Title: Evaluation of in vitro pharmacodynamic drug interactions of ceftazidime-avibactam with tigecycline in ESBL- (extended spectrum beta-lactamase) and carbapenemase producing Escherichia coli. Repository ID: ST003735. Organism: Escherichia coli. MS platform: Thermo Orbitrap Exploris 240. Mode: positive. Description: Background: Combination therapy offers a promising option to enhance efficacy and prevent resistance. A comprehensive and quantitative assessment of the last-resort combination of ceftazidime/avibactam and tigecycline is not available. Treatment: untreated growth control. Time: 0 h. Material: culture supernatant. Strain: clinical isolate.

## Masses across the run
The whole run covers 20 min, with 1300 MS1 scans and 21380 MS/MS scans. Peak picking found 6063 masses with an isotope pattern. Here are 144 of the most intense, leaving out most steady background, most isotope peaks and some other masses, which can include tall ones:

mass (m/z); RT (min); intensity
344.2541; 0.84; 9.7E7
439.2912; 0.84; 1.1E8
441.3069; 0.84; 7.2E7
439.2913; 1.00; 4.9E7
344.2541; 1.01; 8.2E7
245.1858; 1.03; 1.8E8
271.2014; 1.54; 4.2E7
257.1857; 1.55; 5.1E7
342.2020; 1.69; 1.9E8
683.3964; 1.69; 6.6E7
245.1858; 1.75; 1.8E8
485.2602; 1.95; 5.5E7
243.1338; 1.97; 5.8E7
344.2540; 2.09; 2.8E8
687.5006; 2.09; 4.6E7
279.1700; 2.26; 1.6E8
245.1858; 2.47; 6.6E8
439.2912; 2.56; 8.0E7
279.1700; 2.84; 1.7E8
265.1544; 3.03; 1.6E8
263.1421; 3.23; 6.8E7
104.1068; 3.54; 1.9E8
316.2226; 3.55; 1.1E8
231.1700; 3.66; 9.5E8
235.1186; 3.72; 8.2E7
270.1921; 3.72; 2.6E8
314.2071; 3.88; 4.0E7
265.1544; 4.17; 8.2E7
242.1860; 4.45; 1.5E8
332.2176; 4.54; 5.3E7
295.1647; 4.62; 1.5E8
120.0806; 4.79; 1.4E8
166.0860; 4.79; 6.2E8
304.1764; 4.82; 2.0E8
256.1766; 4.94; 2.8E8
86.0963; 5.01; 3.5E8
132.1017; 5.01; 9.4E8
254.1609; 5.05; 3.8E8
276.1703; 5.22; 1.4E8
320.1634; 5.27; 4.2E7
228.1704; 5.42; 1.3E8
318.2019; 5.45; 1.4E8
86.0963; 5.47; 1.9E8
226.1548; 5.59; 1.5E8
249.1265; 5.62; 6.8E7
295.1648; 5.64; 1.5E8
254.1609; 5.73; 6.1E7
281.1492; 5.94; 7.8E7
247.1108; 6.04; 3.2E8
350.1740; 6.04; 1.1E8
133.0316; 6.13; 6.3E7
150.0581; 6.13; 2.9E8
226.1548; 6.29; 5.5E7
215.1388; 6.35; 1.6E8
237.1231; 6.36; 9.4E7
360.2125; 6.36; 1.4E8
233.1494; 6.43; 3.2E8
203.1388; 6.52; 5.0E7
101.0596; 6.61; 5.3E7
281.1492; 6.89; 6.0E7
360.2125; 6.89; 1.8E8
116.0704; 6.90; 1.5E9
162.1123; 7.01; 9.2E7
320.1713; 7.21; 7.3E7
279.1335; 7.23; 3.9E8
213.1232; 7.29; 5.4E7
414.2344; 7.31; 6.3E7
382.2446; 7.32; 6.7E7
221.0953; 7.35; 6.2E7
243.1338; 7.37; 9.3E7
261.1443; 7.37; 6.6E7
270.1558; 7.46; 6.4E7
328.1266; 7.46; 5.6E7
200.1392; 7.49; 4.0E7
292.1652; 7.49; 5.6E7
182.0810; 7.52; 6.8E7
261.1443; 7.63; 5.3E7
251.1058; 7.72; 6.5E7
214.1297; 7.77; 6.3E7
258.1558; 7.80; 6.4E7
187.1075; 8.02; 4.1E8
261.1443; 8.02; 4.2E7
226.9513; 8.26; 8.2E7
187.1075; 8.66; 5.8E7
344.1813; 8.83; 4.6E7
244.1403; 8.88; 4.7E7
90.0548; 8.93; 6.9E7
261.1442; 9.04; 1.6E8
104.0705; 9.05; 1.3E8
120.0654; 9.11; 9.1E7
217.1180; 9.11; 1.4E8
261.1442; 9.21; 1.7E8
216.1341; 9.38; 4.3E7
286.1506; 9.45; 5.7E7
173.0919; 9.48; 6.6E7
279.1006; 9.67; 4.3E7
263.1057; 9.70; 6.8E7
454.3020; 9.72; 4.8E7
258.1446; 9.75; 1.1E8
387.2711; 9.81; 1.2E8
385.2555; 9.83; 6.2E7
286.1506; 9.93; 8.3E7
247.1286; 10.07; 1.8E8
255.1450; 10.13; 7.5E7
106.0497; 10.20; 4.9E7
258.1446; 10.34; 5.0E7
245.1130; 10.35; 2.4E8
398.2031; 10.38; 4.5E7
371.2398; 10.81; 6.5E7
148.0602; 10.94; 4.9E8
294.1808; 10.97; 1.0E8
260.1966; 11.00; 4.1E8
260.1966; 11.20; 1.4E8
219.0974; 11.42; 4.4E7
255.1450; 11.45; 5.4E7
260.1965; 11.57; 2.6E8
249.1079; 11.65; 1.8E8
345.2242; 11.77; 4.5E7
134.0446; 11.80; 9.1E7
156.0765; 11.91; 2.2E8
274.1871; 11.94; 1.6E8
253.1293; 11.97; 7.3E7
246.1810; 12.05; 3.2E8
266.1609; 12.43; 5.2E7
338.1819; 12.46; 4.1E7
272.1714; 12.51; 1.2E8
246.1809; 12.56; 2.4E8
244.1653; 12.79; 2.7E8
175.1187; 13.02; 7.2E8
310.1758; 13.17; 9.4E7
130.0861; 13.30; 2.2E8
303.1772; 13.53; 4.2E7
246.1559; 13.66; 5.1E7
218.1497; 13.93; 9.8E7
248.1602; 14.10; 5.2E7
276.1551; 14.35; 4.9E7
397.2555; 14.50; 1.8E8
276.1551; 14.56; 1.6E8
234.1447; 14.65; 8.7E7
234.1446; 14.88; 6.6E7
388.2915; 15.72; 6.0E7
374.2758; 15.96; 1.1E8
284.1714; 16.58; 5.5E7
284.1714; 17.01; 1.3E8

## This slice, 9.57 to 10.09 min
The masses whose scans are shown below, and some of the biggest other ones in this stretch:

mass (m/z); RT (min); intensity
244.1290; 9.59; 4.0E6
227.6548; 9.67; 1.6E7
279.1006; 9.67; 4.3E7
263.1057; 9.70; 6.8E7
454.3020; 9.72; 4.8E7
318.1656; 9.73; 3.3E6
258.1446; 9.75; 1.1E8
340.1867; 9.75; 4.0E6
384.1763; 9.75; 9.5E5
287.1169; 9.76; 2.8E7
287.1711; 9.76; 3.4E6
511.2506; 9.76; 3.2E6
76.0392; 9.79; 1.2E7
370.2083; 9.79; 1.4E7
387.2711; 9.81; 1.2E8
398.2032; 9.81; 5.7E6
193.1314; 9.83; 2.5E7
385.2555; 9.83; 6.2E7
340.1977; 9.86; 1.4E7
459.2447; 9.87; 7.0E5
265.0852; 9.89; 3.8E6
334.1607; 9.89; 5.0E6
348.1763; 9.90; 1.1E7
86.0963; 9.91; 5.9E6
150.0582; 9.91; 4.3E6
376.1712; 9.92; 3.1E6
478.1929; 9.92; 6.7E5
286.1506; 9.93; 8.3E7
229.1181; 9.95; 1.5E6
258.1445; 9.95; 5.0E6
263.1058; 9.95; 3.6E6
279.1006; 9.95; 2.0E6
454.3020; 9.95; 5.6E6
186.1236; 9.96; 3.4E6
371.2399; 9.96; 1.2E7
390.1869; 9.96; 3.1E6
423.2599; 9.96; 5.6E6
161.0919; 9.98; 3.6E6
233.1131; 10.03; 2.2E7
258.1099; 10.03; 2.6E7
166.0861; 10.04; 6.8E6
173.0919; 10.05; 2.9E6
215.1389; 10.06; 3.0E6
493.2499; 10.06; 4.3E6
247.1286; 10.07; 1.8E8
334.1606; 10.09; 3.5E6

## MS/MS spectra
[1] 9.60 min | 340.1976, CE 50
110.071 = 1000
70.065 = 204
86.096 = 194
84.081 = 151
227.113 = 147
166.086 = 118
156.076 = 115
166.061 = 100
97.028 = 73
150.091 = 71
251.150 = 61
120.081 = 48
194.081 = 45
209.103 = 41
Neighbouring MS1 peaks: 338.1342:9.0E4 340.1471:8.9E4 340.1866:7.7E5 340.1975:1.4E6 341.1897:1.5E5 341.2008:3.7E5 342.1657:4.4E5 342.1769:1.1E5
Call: Ion C15H26N5O4+, likely [M+H]+ of C15H25N5O4; structure open. Estimated probability 0.95. Likely class: Polypeptides.
Peak formulas, by exact mass:
- 70.065: C4H8N+
- 84.081: C5H10N+
- 86.096: C5H12N+
- 97.028: C5H5O2+
- 110.071: C5H8N3+
- 120.081: C8H10N+
- 150.091: C9H12NO+
- 156.076: C6H10N3O2+
- 166.061: C7H8N3O2+
- 166.086: C9H12NO2+
- 194.081: C10H12NO3+
- 209.103: C9H13N4O2+
- 227.113: C9H15N4O3+
- 251.150: C12H19N4O2+
Ranked candidates for C15H25N5O4 [M+H]+:
- CCC(C)C(N)C(=O)NC(Cc1cnc[nH]1)C(=O)NC(C)C(=O)O 0.46
- CC(C)CC(N)C(=O)NC(Cc1cnc[nH]1)C(=O)NC(C)C(=O)O 0.04
- none of these 0.50

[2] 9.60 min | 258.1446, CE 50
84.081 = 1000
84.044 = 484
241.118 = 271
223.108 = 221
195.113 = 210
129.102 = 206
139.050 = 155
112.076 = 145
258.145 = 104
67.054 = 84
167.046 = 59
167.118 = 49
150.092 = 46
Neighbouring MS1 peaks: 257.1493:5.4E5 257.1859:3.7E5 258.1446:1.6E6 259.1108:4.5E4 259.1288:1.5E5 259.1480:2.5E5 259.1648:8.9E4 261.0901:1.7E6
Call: The ion is C11H20N3O4+. Estimated probability 0.99. Likely class: Carboxylic acids and derivatives. May be an in-source fragment.
Peak formulas, by exact mass:
- 67.054: C5H7+
- 84.044: C4H6NO+
- 84.081: C5H10N+
- 112.076: C6H10NO+
- 129.102: C6H13N2O+
- 139.050: C6H7N2O2+
- 150.092: C9H12NO+
- 167.118: C9H15N2O+
- 195.113: C10H15N2O2+
- 223.108: C11H15N2O3+
- 241.118: C11H17N2O4+
- 258.145: precursor

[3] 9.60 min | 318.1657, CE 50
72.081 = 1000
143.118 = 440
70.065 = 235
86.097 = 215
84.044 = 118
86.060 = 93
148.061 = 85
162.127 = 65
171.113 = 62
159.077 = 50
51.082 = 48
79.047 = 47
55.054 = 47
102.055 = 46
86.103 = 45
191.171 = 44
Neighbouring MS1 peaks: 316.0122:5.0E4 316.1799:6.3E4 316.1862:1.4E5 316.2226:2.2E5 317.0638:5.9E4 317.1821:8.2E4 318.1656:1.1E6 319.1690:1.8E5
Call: Ion C13H24N3O6+, likely [M+H]+ of C13H23N3O6; structure open. Estimated probability 0.98.
Peak formulas, by exact mass:
- 55.054: C4H7+
- 70.065: C4H8N+
- 72.081: C4H10N+
- 84.044: C4H6NO+
- 86.060: C4H8NO+
- 86.097: C5H12N+
- 102.055: C4H8NO2+
- 143.118: C7H15N2O+
- 148.061: C5H10NO4+
- 162.127: C11H16N+
- 171.113: C8H15N2O2+
Ranked candidates for C13H23N3O6 [M+H]+:
- Val-Ala-Glu, CC(NC(=O)C(N)C(C)C)C(=O)NC(CCC(=O)O)C(=O)O 0.15
- Ala-Val-Glu, CC(N)C(=O)NC(C(=O)NC(CCC(=O)O)C(=O)O)C(C)C 0.05
- none of these 0.80

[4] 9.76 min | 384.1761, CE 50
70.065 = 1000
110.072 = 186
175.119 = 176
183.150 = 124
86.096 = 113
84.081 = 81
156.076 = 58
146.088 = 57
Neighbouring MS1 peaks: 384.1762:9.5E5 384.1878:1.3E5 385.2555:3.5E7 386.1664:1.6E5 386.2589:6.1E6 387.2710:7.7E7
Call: Tentative composition C17H26N3O7+. Estimated probability 0.61.
Peak formulas, by exact mass:
- 70.065: C4H8N+
- 84.081: C5H10N+
- 86.096: C5H12N+
- 110.072: C5H8N3+
- 156.076: C6H10N3O2+
- 183.150: C10H19N2O+

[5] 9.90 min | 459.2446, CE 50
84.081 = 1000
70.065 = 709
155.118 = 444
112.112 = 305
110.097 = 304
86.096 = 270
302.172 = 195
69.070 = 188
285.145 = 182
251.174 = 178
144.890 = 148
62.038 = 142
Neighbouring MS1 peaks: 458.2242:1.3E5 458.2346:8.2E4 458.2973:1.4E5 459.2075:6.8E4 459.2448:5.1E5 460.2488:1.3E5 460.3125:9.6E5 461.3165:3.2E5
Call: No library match. Formula: undetermined. Low-mass fragments fit 155.118 C8H15N2O+, 112.112 C7H14N+, 110.097 C7H12N+, 86.096 C5H12N+, 84.081 C5H10N+, 70.065 C4H8N+, 69.070 C5H9+.

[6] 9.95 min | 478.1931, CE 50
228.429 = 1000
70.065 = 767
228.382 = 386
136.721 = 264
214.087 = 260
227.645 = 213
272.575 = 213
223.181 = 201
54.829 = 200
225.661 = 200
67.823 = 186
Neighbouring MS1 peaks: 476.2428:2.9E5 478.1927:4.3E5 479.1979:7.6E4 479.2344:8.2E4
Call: Tentative composition C21H28N5O8+. A better scan would help confirm this. Some main peaks are unassigned, so the spectrum may be mixed.

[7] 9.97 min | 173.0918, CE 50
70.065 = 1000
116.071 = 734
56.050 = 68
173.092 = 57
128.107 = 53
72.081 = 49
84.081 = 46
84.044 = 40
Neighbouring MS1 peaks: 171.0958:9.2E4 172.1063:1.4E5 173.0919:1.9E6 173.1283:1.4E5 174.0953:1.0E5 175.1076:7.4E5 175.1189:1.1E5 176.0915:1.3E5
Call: [M+H]+ of C7H12N2O3: Glycyl-L-proline, NCC(=O)N1CCCC1C(=O)O, or an isomer much like it. Estimated probability 0.95. Likely class: Carboxylic acids and derivatives.
Peak formulas, by exact mass:
- 56.050: C3H6N+
- 70.065: C4H8N+
- 72.081: C4H10N+
- 84.044: C4H6NO+
- 84.081: C5H10N+
- 116.071: C5H10NO2+
- 173.092: precursor

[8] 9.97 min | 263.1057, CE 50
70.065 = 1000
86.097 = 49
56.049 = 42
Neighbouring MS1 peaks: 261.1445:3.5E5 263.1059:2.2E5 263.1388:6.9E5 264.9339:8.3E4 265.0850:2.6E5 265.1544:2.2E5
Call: Ion C10H19N2O4S+, likely [M+H]+ of C10H18N2O4S; structure open. Estimated probability 0.97. Likely class: Carboxylic acids and derivatives.
Peak formulas, by exact mass:
- 56.049: C3H6N+
- 70.065: C4H8N+
- 86.097: C5H12N+
Ranked candidates for C10H18N2O4S [M+H]+:
- CS(=O)CCC(NC(=O)C1CCCN1)C(=O)O (in silico) 0.21
- none of these 0.79

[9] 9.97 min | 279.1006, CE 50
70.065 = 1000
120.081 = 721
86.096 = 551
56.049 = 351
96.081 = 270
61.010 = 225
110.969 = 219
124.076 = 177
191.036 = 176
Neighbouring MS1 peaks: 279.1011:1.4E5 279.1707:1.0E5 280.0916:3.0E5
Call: Ion C10H19N2O5S+, likely [M+H]+ of C10H18N2O5S; structure open. Estimated probability 0.95. Likely class: Carboxylic acids and derivatives.
Peak formulas, by exact mass:
- 56.049: C3H6N+
- 61.010: C2H5S+
- 70.065: C4H8N+
- 86.096: C5H12N+
- 96.081: C6H10N+
- 120.081: C8H10N+
- 124.076: C7H10NO+
- 191.036: C7H11O4S+
Ranked candidates for C10H18N2O5S [M+H]+:
- Met-Glu, CSCCC(N)C(=O)NC(CCC(=O)O)C(=O)O 0.51
- none of these 0.49

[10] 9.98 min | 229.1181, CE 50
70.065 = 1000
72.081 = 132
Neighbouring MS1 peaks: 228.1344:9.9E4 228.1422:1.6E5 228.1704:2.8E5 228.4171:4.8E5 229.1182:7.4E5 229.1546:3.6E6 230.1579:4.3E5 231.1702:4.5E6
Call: Ion C10H17N2O4+, likely [M+H]+ of C10H16N2O4; structure open. Estimated probability 0.94. Likely class: Carboxylic acids and derivatives.
Peak formulas, by exact mass:
- 70.065: C4H8N+
- 72.081: C4H10N+

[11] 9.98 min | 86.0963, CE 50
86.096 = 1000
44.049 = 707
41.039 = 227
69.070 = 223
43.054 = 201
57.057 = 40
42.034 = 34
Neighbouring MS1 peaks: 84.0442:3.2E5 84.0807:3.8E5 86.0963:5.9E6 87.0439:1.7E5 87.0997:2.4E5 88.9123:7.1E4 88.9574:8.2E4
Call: The ion is C5H12N+. May be an in-source fragment. Estimated probability 1.00.
Peak formulas, by exact mass:
- 41.039: C3H5+
- 42.034: C2H4N+
- 43.054: C3H7+
- 44.049: C2H6N+
- 69.070: C5H9+
- 86.096: precursor

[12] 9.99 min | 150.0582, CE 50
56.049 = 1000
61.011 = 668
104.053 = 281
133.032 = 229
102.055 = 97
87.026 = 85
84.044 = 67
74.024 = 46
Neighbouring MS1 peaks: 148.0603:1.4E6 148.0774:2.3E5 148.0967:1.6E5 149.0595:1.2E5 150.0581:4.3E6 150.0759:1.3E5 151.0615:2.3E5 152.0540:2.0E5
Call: Methionine, C5H11NO2S, [M+H]+, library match (level 2). SMILES CSCCC(N)C(=O)O Isomers are not excluded. Belongs to Organic acids and derivatives / Carboxylic acids and derivatives.
Peak formulas, by exact mass:
- 56.049: C3H6N+
- 61.011: C2H5S+
- 74.024: C2H4NO2+
- 84.044: C4H6NO+
- 87.026: C4H7S+
- 102.055: C4H8NO2+
- 104.053: C4H10NS+
- 133.032: C5H9O2S+

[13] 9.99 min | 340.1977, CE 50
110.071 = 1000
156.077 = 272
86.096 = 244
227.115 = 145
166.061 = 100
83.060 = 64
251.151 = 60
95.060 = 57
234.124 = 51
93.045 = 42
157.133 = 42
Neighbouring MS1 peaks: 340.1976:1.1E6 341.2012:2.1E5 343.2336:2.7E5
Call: Ion C15H26N5O4+, likely [M+H]+ of C15H25N5O4; structure open. Estimated probability 0.99. Likely class: Polypeptides.
Peak formulas, by exact mass:
- 83.060: C4H7N2+
- 86.096: C5H12N+
- 93.045: C5H5N2+
- 95.060: C5H7N2+
- 110.071: C5H8N3+
- 156.077: C6H10N3O2+
- 157.133: C8H17N2O+
- 166.061: C7H8N3O2+
- 227.115: C11H17NO4+•
- 234.124: C12H16N3O2+
- 251.151: C12H19N4O2+
Ranked candidates for C15H25N5O4 [M+H]+:
- CCC(C)C(N)C(=O)NC(Cc1cnc[nH]1)C(=O)NC(C)C(=O)O 0.46
- CC(C)CC(N)C(=O)NC(Cc1cnc[nH]1)C(=O)NC(C)C(=O)O 0.04
- none of these 0.50

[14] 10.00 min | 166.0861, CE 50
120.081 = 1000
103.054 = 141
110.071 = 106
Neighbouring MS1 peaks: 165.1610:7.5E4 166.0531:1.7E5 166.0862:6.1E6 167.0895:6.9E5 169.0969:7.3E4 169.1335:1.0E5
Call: Ion C9H12NO2+, likely [M+H]+ of C9H11NO2; structure open. Estimated probability 1.00. Likely class: Carboxylic acids and derivatives.
Peak formulas, by exact mass:
- 103.054: C8H7+
- 120.081: C8H10N+
Ranked candidates for C9H11NO2 [M+H]+:
- Phenylalanine, NC(Cc1ccccc1)C(=O)O 0.37
- none of these 0.63

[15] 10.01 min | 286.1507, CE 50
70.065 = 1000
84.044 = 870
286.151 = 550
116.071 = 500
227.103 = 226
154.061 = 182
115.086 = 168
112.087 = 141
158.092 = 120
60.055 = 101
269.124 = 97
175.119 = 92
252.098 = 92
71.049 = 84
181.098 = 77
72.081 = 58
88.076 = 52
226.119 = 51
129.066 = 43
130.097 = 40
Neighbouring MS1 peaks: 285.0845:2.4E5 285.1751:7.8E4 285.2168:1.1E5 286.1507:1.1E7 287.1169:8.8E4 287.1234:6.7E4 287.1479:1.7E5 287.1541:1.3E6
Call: Ion C11H20N5O4+, likely [M+H]+ of C11H19N5O4; structure open. Estimated probability 0.93. Likely class: Carboxylic acids and derivatives.
Peak formulas, by exact mass:
- 70.065: C4H8N+
- 71.049: C4H7O+
- 72.081: C4H10N+
- 84.044: C4H6NO+
- 88.076: C4H10NO+
- 112.087: C5H10N3+
- 115.086: C5H11N2O+
- 116.071: C5H10NO2+
- 129.066: C5H9N2O2+
- 130.097: C5H12N3O+
- 154.061: C6H8N3O2+
- 158.092: C6H12N3O2+
- 175.119: C6H15N4O2+
- 181.098: C9H13N2O2+
- 226.119: C10H16N3O3+
- 227.103: C10H15N2O4+
- 269.124: C11H17N4O4+
- 286.151: precursor
Ranked candidates for C11H19N5O4 [M+H]+:
- NC(N)=NCCCC(NC(=O)C1CCC(=O)N1)C(=O)O 0.17
- none of these 0.83

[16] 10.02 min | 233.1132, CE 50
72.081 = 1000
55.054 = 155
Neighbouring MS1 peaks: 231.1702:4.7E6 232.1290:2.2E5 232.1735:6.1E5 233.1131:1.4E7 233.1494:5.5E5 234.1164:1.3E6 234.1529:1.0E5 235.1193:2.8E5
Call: Ion C9H17N2O5+, likely [M+H]+ of C9H16N2O5; structure open. Estimated probability 1.00. Likely class: Carboxylic acids and derivatives.
Peak formulas, by exact mass:
- 55.054: C4H7+
- 72.081: C4H10N+
Ranked candidates for C9H16N2O5 [M+H]+:
- H-val-asp-oh, CC(C)C(N)C(=O)NC(CC(=O)O)C(=O)O 0.46
- none of these 0.54

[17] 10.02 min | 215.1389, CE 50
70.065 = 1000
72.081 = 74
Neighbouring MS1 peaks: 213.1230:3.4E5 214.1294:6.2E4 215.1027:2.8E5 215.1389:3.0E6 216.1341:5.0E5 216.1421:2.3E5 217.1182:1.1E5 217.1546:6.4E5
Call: Level 3: C10H18N2O3 | [M+H]+ | H-Pro-Val-OH or isomer | CC(C)C(NC(=O)C1CCCN1)C(=O)O. (Organic acids and derivatives > Carboxylic acids and derivatives).
Peak formulas, by exact mass:
- 70.065: C4H8N+
- 72.081: C4H10N+

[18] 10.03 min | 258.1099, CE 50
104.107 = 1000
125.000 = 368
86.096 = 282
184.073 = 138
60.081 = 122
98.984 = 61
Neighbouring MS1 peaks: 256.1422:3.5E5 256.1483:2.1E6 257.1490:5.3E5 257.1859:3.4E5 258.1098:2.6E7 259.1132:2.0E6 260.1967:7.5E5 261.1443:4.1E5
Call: Putatively Glycero-3-phosphocholine (C8H20NO6P, [M+H]+): C(O)(CO)COP(=O)([O-])OCC[N+](C)(C)C. Compound class: Lipids and lipid-like molecules > Glycerophospholipids.
Peak formulas, by exact mass:
- 60.081: C3H10N+
- 86.096: C5H12N+
- 98.984: H4O4P+
- 104.107: C5H14NO+
- 125.000: C2H6O4P+
- 184.073: C5H15NO4P+

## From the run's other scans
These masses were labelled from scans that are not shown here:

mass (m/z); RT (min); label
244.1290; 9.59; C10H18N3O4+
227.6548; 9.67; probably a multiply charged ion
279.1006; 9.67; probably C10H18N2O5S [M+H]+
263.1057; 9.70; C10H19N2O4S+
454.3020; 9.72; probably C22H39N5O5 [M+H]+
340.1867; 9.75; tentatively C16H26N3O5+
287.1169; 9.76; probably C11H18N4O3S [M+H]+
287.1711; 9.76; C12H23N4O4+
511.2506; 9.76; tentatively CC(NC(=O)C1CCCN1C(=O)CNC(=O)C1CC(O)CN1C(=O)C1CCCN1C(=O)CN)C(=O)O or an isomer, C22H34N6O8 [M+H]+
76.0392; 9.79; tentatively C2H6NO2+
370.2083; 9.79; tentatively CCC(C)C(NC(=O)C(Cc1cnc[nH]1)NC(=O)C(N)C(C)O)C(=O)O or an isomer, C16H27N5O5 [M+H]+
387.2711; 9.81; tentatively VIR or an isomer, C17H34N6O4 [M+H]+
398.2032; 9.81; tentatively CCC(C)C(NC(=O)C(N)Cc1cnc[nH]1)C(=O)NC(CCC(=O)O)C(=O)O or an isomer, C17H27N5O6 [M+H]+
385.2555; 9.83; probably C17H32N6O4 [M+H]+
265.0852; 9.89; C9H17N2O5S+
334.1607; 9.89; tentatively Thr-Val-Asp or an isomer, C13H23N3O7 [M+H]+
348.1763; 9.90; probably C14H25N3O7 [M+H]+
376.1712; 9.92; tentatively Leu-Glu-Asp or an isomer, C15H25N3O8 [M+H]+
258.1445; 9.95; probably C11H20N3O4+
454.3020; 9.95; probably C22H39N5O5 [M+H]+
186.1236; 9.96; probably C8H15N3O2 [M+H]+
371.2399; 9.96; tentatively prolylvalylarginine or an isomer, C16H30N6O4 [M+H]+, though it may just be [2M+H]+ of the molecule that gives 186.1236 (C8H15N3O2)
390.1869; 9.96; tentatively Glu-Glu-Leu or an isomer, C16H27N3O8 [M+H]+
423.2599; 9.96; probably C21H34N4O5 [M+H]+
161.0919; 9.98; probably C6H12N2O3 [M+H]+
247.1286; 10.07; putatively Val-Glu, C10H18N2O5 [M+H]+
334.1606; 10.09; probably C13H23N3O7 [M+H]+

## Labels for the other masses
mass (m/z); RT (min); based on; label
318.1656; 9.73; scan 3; probably C13H23N3O6 [M+H]+
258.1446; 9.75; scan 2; C11H20N3O4+
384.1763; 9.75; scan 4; tentatively C17H26N3O7+
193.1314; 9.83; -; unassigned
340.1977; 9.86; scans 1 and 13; probably C15H25N5O4 [M+H]+
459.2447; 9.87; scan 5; unassigned
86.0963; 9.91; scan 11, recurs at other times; C5H12N+ (perhaps background, or a peak's tail)
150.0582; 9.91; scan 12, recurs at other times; putatively Methionine, C5H11NO2S [M+H]+ (perhaps background, or a peak's tail)
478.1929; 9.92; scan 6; tentatively C21H28N5O8+ (the spectrum may be mixed)
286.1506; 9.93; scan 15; probably C11H19N5O4 [M+H]+
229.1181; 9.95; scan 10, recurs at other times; probably C10H16N2O4 [M+H]+ (perhaps background, or a peak's tail)
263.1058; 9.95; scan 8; probably C10H18N2O4S [M+H]+
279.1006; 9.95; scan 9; probably C10H18N2O5S [M+H]+
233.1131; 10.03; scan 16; probably C9H16N2O5 [M+H]+
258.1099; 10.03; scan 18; putatively Glycero-3-phosphocholine, C8H20NO6P [M+H]+
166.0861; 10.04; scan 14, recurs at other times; probably C9H11NO2 [M+H]+ (perhaps background, or a peak's tail)
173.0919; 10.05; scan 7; Glycyl-L-proline or an isomer, C7H12N2O3 [M+H]+
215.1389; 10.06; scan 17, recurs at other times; tentatively H-Pro-Val-OH or an isomer, C10H18N2O3 [M+H]+ (perhaps background, or a peak's tail)
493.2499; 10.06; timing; probably [2M+H]+ of the molecule that gives 247.1286 (putatively Val-Glu)

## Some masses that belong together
- At 10.07 min, 2 masses probably come from one molecule, putatively Val-Glu (C10H18N2O5): 247.1286 [M+H]+ and 493.2499 [2M+H]+.